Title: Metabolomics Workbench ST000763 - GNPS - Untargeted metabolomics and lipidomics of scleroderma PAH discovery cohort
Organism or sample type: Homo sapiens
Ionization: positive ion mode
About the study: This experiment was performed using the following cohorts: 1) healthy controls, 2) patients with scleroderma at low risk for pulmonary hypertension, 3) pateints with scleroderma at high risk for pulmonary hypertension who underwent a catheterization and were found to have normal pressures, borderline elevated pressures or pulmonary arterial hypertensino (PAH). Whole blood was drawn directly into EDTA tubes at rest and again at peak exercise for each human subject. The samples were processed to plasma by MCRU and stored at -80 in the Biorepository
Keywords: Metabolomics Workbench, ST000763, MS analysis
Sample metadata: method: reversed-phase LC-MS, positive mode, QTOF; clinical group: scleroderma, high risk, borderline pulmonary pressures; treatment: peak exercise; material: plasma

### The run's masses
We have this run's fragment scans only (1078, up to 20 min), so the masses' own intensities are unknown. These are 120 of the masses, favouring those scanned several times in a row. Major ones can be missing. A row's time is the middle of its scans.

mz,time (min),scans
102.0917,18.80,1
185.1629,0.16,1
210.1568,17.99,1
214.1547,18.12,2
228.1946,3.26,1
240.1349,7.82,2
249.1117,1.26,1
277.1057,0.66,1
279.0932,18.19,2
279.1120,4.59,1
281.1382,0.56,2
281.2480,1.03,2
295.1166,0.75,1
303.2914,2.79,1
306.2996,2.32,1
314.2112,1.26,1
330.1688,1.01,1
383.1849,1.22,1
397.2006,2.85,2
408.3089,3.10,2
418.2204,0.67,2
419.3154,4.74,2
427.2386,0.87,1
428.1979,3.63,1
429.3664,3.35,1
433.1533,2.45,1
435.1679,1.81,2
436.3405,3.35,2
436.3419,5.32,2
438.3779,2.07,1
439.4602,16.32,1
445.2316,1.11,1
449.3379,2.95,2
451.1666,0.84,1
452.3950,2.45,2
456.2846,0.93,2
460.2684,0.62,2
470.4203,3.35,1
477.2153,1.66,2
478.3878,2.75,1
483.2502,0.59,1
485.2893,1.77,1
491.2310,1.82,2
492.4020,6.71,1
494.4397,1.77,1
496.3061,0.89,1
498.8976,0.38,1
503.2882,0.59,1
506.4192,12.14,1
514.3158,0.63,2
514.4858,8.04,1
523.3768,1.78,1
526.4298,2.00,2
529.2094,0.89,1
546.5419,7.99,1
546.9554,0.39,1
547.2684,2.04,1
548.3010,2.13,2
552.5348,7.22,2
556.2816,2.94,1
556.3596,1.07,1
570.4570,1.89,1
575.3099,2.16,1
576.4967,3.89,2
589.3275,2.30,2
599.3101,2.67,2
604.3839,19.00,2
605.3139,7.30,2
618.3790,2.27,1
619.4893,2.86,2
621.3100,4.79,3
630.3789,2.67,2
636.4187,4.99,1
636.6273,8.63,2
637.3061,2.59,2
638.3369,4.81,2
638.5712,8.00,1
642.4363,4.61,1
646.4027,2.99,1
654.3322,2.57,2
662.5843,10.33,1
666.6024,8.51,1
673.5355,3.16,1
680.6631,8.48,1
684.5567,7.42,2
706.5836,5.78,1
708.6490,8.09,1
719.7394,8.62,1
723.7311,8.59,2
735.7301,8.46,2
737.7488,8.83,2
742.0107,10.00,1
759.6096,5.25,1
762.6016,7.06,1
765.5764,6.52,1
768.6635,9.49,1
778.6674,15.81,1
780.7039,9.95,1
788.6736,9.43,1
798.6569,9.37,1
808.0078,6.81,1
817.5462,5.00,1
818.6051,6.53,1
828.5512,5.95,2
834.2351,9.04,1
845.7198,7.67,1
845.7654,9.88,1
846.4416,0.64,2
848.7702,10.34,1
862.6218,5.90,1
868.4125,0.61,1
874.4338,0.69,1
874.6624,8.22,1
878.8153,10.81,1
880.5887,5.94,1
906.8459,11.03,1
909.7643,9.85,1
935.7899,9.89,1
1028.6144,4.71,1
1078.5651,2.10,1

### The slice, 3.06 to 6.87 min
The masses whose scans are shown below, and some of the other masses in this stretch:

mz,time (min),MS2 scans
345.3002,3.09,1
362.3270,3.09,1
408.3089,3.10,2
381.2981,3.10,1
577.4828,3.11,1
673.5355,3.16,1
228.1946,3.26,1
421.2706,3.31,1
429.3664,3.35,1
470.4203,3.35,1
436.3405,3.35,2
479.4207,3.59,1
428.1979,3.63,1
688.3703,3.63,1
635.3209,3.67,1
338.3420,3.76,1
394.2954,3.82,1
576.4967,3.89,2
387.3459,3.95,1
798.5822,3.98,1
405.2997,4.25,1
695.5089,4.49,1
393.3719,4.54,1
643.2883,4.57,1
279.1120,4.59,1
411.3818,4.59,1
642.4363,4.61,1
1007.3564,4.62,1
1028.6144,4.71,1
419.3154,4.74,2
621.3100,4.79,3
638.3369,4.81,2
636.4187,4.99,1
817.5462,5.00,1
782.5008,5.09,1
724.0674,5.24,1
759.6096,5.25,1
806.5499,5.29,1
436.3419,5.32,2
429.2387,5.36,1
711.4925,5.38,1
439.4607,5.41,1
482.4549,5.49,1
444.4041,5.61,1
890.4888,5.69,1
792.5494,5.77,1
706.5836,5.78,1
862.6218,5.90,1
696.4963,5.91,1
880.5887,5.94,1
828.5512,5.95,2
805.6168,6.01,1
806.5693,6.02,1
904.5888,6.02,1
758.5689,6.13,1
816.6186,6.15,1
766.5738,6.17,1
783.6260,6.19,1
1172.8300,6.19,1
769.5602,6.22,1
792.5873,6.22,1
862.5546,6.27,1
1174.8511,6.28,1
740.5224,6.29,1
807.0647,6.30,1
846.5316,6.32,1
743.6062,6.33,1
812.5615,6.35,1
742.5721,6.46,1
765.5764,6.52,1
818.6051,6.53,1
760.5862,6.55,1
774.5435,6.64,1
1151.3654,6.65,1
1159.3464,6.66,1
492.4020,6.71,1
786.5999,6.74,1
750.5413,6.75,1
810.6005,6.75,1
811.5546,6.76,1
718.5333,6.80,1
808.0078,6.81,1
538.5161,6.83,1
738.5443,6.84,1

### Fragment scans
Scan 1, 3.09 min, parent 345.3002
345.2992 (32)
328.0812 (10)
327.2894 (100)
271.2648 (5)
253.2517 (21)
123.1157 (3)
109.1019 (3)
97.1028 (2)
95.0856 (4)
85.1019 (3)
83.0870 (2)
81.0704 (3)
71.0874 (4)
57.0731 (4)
A weak lead: MG 17:0, C20H40O4, [M+H]+. Confidence 0.62.
Peak assignments: 253.2517 = C17H33O+ (C3H8O3 lost) | 271.2648 = C17H35O2+ (C3H6O2 lost) | 327.2894 = C20H39O3+ (H2O lost) | 345.2992 = precursor

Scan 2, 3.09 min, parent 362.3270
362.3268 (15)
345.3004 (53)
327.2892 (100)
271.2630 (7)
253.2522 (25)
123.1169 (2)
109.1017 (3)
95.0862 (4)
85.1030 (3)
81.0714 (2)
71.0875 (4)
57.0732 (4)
Appears at about the same time as scan 1, and together they fit one molecule, C20H40O4, as [M+H]+ there and [M+NH4]+ here. Probably MG 17:0, C20H40O4, as [M+NH4]+. Confidence 0.83.
Peak assignments: 95.0862 = C7H11+ | 253.2522 = C17H33O+ | 271.2630 = C17H35O2+ (C3H9NO2 lost) | 327.2892 = C20H39O3+ (H2O + NH3 lost) | 345.3004 = C20H41O4+ (NH3 lost) | 362.3268 = precursor

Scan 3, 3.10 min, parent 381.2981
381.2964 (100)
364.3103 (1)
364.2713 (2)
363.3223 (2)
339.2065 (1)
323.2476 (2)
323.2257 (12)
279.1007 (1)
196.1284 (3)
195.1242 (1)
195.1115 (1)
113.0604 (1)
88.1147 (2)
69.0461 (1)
Precursor loses NH3 to 364.2713. Low-mass fragments fit 113.0604 C6H9O2+.

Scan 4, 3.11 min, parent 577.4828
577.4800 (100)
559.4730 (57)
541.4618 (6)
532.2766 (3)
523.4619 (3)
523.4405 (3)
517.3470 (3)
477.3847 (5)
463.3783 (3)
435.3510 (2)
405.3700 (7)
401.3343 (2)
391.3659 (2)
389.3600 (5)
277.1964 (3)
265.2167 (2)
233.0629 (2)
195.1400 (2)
Ion C36H65O5+, likely [M+H]+ of C36H64O5; structure open. A better scan would help confirm this. Confidence 0.74.
Peak assignments: 277.1964 = C21H25+ | 463.3783 = C29H51O4+ (C7H14O lost) | 541.4618 = C36H61O3+ (2 H2O lost) | 559.4730 = C36H63O4+ (H2O lost) | 577.4800 = precursor

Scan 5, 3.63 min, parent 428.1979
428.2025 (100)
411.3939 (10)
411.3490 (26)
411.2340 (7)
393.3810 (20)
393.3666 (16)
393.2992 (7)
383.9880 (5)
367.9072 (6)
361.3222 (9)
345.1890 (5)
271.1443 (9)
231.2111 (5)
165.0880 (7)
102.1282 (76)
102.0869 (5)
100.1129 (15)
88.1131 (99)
Low-mass fragments fit 102.1282 C6H16N+, 100.1129 C6H14N+, 88.1131 C5H14N+.

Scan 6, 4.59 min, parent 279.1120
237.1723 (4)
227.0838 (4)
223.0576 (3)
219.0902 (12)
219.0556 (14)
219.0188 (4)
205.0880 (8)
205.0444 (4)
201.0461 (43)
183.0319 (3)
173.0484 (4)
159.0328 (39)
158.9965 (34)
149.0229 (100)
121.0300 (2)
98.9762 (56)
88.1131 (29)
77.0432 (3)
Likely metal adduct ion. Confidence 0.79.

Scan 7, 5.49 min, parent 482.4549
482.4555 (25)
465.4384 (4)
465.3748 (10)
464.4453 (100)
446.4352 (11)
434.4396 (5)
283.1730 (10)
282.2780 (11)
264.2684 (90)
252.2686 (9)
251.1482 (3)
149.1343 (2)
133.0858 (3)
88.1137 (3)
Level 3: Cer 18:1;O2/12:0 | C30H59NO3 | [M+H]+.
Peak assignments: 252.2686 = C17H34N+ | 264.2684 = C18H34N+ | 282.2780 = C18H36NO+ | 446.4352 = C30H56NO+ (2 H2O lost) | 464.4453 = C30H58NO2+ (H2O lost) | 482.4555 = precursor

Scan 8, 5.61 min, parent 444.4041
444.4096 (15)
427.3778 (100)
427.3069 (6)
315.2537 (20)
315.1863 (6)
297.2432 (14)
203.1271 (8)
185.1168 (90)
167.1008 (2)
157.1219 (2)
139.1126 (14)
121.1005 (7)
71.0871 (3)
Ion C26H54NO4+, likely [M+NH4]+ of C26H50O4; structure open. Confidence 1.00. Class: Fatty Acyls.
Peak assignments: 121.1005 = C9H13+ | 139.1126 = C9H15O+ | 185.1168 = C10H17O3+ | 203.1271 = C10H19O4+ | 315.2537 = C18H35O4+ (C8H19N lost) | 427.3778 = C26H51O4+ (NH3 lost) | 444.4096 = precursor

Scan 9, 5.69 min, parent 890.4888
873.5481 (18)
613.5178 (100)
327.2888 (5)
Tentative composition C47H72NO15+.

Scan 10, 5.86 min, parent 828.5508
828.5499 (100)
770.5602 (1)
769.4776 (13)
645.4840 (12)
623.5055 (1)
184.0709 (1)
Ion C46H80NNaO8P+, likely [M+Na]+ of C46H80NO8P; structure open. Confidence 0.92. Class: Glycerophospholipids.
Peak assignments: 769.4776 = C43H71NaO8P+ (C3H9N lost) | 828.5499 = precursor

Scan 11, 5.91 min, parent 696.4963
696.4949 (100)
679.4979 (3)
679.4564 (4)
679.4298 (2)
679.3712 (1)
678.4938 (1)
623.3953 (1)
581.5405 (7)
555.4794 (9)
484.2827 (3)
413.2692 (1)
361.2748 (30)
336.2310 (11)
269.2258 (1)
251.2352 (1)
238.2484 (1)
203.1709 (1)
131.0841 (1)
A weak lead: PE O-34:5, C39H70NO7P, [M+H]+. Confidence 0.52.
Peak assignments: 361.2748 = C23H37O3+ | 484.2827 = C25H43NO6P+ | 555.4794 = C37H63O3+ (C2H8NO4P lost) | 679.4979 = C39H70NO6P+• | 696.4949 = precursor

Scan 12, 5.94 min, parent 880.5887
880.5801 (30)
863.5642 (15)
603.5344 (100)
Ion C45H87NO13P+, likely [M+NH4]+ of C45H83O13P; structure open. Confidence 1.00. Class: Glycerophospholipids.
Peak assignments: 603.5344 = C39H71O4+ | 863.5642 = C45H84O13P+ (NH3 lost)

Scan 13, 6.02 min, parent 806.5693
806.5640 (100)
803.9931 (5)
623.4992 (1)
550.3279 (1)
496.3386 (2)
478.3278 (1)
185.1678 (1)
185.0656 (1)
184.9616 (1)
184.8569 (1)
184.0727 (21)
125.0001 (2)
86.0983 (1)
Elutes with scan 10, and together they fit one molecule, C46H80NO8P, as [M+Na]+ there and [M+H]+ here. PC 38:6, C46H80NO8P, [M+H]+; phosphatidylcholine by its class-specific fragments.
Peak assignments: 125.0001 = C2H6O4P+ | 184.0727 = C5H15NO4P+ | 496.3386 = C24H51NO7P+ | 806.5640 = precursor

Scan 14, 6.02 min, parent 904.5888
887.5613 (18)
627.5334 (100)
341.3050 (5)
Ion C47H87NO13P+, likely [M+NH4]+ of C47H83O13P; structure open. Confidence 0.99. Class: Glycerophospholipids.
Peak assignments: 341.3050 = C21H41O3+ | 627.5334 = C41H71O4+ | 887.5613 = C47H84O13P+ (NH3 lost)

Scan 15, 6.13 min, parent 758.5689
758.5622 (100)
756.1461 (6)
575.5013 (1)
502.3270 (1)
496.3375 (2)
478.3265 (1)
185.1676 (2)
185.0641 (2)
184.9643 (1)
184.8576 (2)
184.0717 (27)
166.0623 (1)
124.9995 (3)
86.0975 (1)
Fragments are those of a phosphatidylcholine. Mass fits PC 34:2, C42H80NO8P, as [M+H]+.
Peak assignments: 86.0975 = C5H12N+ | 124.9995 = C2H6O4P+ | 496.3375 = C24H51NO7P+ | 758.5622 = precursor

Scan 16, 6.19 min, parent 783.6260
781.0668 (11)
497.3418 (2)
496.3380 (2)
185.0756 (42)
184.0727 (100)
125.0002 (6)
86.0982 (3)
A weak lead: SM 40:4;O2, C45H85N2O6P, [M+H]+. The selected precursor is its M+2 isotope peak. Confidence 0.65.

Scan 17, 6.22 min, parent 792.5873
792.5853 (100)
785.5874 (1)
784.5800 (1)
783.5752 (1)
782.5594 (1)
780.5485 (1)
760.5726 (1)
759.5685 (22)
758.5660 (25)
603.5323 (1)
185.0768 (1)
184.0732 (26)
Lipid: PC O-38:6 (C46H82NO7P, [M+H]+).
Peak assignments: 184.0732 = C5H15NO4P+ | 758.5660 = C46H79O6P+• | 792.5853 = precursor

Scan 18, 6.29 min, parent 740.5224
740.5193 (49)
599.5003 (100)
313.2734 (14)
PE 36:4, C41H74NO8P, [M+H]+; phosphatidylethanolamine by its class-specific fragments.
Peak assignments: 313.2734 = C19H37O3+ | 599.5003 = C39H67O4+ (C2H8NO4P lost) | 740.5193 = precursor

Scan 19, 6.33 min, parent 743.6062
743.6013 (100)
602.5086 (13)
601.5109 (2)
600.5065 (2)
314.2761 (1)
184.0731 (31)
Lipid: SM 37:2;O2 (C42H83N2O6P, [M+H]+).
Peak assignments: 184.0731 = C5H15NO4P+ | 743.6013 = precursor

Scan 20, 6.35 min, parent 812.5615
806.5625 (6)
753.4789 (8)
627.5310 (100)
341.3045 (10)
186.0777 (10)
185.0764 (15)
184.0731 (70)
A weak lead: PC O-38:7, C46H80NO7P, [M+Na]+. Another ion of the same compound would help confirm this. Confidence 0.59.
Peak assignments: 341.3045 = C21H41O3+ | 753.4789 = C43H71NaO7P+ (C3H9N lost)

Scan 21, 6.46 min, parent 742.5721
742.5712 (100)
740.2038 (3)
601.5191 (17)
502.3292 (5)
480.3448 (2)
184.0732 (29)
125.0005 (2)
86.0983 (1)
[M+H]+ of PC O-34:3, C42H80NO7P (rule-based lipid annotation). Sum composition; the individual chains are not resolved.
Peak assignments: 125.0005 = C2H6O4P+ | 184.0732 = C5H15NO4P+ | 480.3448 = C24H51NO6P+ | 502.3292 = C26H49NO6P+ | 601.5191 = C39H69O4+ | 742.5712 = precursor

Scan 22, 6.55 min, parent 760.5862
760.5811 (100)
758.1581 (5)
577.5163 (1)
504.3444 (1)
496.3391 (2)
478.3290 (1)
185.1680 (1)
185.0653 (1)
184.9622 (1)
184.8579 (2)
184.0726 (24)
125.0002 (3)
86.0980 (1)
PC 34:1, C42H82NO8P, [M+H]+; phosphatidylcholine by its class-specific fragments.
Peak assignments: 125.0002 = C2H6O4P+ | 184.0726 = C5H15NO4P+ | 496.3391 = C24H51NO7P+ | 760.5811 = precursor

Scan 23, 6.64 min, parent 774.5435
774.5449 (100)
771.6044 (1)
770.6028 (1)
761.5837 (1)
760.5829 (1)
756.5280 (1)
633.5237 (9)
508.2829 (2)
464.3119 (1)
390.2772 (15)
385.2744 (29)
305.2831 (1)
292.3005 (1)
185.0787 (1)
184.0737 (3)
The ion is C45H77NO7P+. Confidence 1.00. Class: Glycerophospholipids.
Peak assignments: 184.0737 = C5H15NO4P+ | 385.2744 = C25H37O3+ | 508.2829 = C27H43NO6P+ | 633.5237 = C43H69O3+ (C2H8NO4P lost) | 774.5449 = precursor

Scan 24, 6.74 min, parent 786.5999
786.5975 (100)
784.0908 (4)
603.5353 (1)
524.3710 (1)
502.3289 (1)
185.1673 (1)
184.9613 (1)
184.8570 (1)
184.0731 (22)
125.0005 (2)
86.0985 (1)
Lipid: PC 36:2 (C44H84NO8P, [M+H]+).
Peak assignments: 125.0005 = C2H6O4P+ | 184.0731 = C5H15NO4P+ | 524.3710 = C26H55NO7P+ | 786.5975 = precursor

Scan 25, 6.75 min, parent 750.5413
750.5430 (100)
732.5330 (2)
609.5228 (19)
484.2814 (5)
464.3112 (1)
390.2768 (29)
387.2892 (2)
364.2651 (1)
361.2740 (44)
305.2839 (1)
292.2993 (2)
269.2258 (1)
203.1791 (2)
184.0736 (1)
Ion C43H77NO7P+, likely [M+H]+ of C43H76NO7P; structure open. Confidence 0.99. Class: Glycerophospholipids.
Peak assignments: 203.1791 = C15H23+ | 361.2740 = C23H37O3+ | 387.2892 = C25H39O3+ | 390.2768 = C20H41NO4P+ | 484.2814 = C25H43NO6P+ | 732.5330 = C43H75NO6P+ (H2O lost) | 750.5430 = precursor

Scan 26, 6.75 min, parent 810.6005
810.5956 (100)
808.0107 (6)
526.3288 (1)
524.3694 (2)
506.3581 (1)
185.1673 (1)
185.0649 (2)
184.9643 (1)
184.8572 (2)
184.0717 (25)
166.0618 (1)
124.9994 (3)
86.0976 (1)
The ion is C46H85NO8P+. A better scan would help confirm this.

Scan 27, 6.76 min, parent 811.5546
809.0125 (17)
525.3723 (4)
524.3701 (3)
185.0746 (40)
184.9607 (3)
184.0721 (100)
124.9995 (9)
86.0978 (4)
Tentative composition C42H81N2NaO9P+. Another ion of the same compound would help confirm this. Confidence 0.76.

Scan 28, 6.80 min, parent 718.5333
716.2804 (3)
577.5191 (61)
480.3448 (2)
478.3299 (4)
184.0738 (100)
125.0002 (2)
The ion is C39H77NO8P+. Confidence 0.99. Class: Glycerophospholipids.
Peak assignments: 184.0738 = C5H15NO4P+ | 577.5191 = C37H69O4+ (C2H8NO4P lost)

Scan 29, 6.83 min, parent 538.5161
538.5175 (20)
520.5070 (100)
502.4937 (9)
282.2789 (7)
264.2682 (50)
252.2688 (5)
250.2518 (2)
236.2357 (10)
The fragments point to ceramide: Cer 18:1;O2/16:0, C34H67NO3, [M+H]+.
Peak assignments: 252.2688 = C17H34N+ | 264.2682 = C18H34N+ | 282.2789 = C18H36NO+ | 520.5070 = C34H66NO2+ (H2O lost) | 538.5175 = precursor

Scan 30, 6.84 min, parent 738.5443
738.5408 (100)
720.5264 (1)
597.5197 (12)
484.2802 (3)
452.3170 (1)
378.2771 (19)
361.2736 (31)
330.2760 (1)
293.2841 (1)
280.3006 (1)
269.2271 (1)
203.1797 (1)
Ion C42H77NO7P+, likely [M+H]+ of C42H76NO7P; structure open. Confidence 0.99. Class: Glycerophospholipids.
Peak assignments: 203.1797 = C15H23+ | 361.2736 = C23H37O3+ | 484.2802 = C25H43NO6P+ | 738.5408 = precursor

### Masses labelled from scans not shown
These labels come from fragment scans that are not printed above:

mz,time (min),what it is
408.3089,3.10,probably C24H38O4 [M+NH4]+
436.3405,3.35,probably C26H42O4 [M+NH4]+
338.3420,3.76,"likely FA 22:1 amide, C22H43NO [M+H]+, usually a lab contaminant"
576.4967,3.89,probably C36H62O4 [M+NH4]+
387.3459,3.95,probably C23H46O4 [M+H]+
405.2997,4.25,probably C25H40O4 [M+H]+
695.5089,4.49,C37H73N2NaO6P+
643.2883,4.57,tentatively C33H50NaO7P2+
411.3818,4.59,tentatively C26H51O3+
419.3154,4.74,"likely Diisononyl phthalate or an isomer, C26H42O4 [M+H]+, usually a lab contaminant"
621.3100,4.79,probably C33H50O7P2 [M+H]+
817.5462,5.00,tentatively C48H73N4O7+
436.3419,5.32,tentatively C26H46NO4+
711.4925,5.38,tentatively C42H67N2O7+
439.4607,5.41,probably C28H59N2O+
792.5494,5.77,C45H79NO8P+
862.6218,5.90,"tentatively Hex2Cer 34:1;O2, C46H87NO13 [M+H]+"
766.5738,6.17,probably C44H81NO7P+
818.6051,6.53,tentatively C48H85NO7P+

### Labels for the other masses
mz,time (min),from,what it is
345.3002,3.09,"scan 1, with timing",probably [M+H]+ of the molecule that gives 362.3270 (likely MG 17:0)
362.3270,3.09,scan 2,"likely MG 17:0, C20H40O4 [M+NH4]+"
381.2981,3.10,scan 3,unassigned
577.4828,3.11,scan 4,probably C36H64O5 [M+H]+
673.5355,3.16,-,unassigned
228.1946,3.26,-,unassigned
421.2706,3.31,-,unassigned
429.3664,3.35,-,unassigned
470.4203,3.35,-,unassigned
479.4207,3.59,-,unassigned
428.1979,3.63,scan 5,unassigned
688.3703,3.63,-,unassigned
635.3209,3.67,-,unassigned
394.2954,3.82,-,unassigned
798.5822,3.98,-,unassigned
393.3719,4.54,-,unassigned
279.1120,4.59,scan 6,probably a metal adduct ion
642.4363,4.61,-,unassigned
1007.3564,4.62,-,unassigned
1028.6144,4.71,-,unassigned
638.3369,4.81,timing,probably [M+NH4]+ of the molecule that gives 621.3100 (C33H50O7P2)
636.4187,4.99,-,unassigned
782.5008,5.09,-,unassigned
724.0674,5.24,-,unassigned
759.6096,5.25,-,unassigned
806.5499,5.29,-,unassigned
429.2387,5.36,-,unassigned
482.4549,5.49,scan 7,"Cer 18:1;O2/12:0, C30H59NO3 [M+H]+"
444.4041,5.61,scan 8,probably C26H50O4 [M+NH4]+
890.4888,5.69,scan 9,tentatively C47H72NO15+
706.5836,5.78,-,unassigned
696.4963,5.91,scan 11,"tentatively PE O-34:5, C39H70NO7P [M+H]+"
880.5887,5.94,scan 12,probably C45H83O13P [M+NH4]+
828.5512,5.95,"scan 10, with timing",probably [M+Na]+ of the molecule that gives 806.5693 (PC 38:6)
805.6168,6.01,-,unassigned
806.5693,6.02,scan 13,"PC 38:6, C46H80NO8P [M+H]+"
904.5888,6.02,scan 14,probably C47H83O13P [M+NH4]+
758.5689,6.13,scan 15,"PC 34:2, C42H80NO8P [M+H]+"
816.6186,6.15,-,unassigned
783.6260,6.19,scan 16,perhaps an isotope peak of C45H86N2O6P+
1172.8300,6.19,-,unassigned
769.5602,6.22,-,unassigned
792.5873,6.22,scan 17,"PC O-38:6, C46H82NO7P [M+H]+"
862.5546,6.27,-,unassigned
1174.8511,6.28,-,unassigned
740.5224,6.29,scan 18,"PE 36:4, C41H74NO8P [M+H]+"
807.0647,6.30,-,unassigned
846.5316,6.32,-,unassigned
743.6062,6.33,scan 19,"SM 37:2;O2, C42H83N2O6P [M+H]+"
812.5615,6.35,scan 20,"tentatively PC O-38:7, C46H80NO7P [M+Na]+"
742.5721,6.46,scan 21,"PC O-34:3, C42H80NO7P [M+H]+"
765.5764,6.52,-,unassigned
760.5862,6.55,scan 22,"PC 34:1, C42H82NO8P [M+H]+"
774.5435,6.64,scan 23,C45H77NO7P+
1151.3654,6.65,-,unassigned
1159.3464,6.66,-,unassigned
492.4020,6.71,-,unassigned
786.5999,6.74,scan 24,"PC 36:2, C44H84NO8P [M+H]+"
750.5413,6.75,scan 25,probably C43H76NO7P [M+H]+
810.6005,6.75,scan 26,probably C46H85NO8P+
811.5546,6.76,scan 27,tentatively C42H81N2NaO9P+
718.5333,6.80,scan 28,C39H77NO8P+
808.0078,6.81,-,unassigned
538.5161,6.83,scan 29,"Cer 18:1;O2/16:0, C34H67NO3 [M+H]+"
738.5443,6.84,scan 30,probably C42H76NO7P [M+H]+

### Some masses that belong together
- At 3.09 min, 2 masses probably come from one molecule, likely MG 17:0 (C20H40O4): 362.3270 [M+NH4]+ and 345.3002 [M+H]+.
- At 4.79 min, 2 masses probably come from one molecule, C33H50O7P2: 621.3100 [M+H]+ and 638.3369 [M+NH4]+.
- At 6.02 min, 2 masses probably come from one molecule, PC 38:6 (C46H80NO8P): 806.5693 [M+H]+ and 828.5512 [M+Na]+.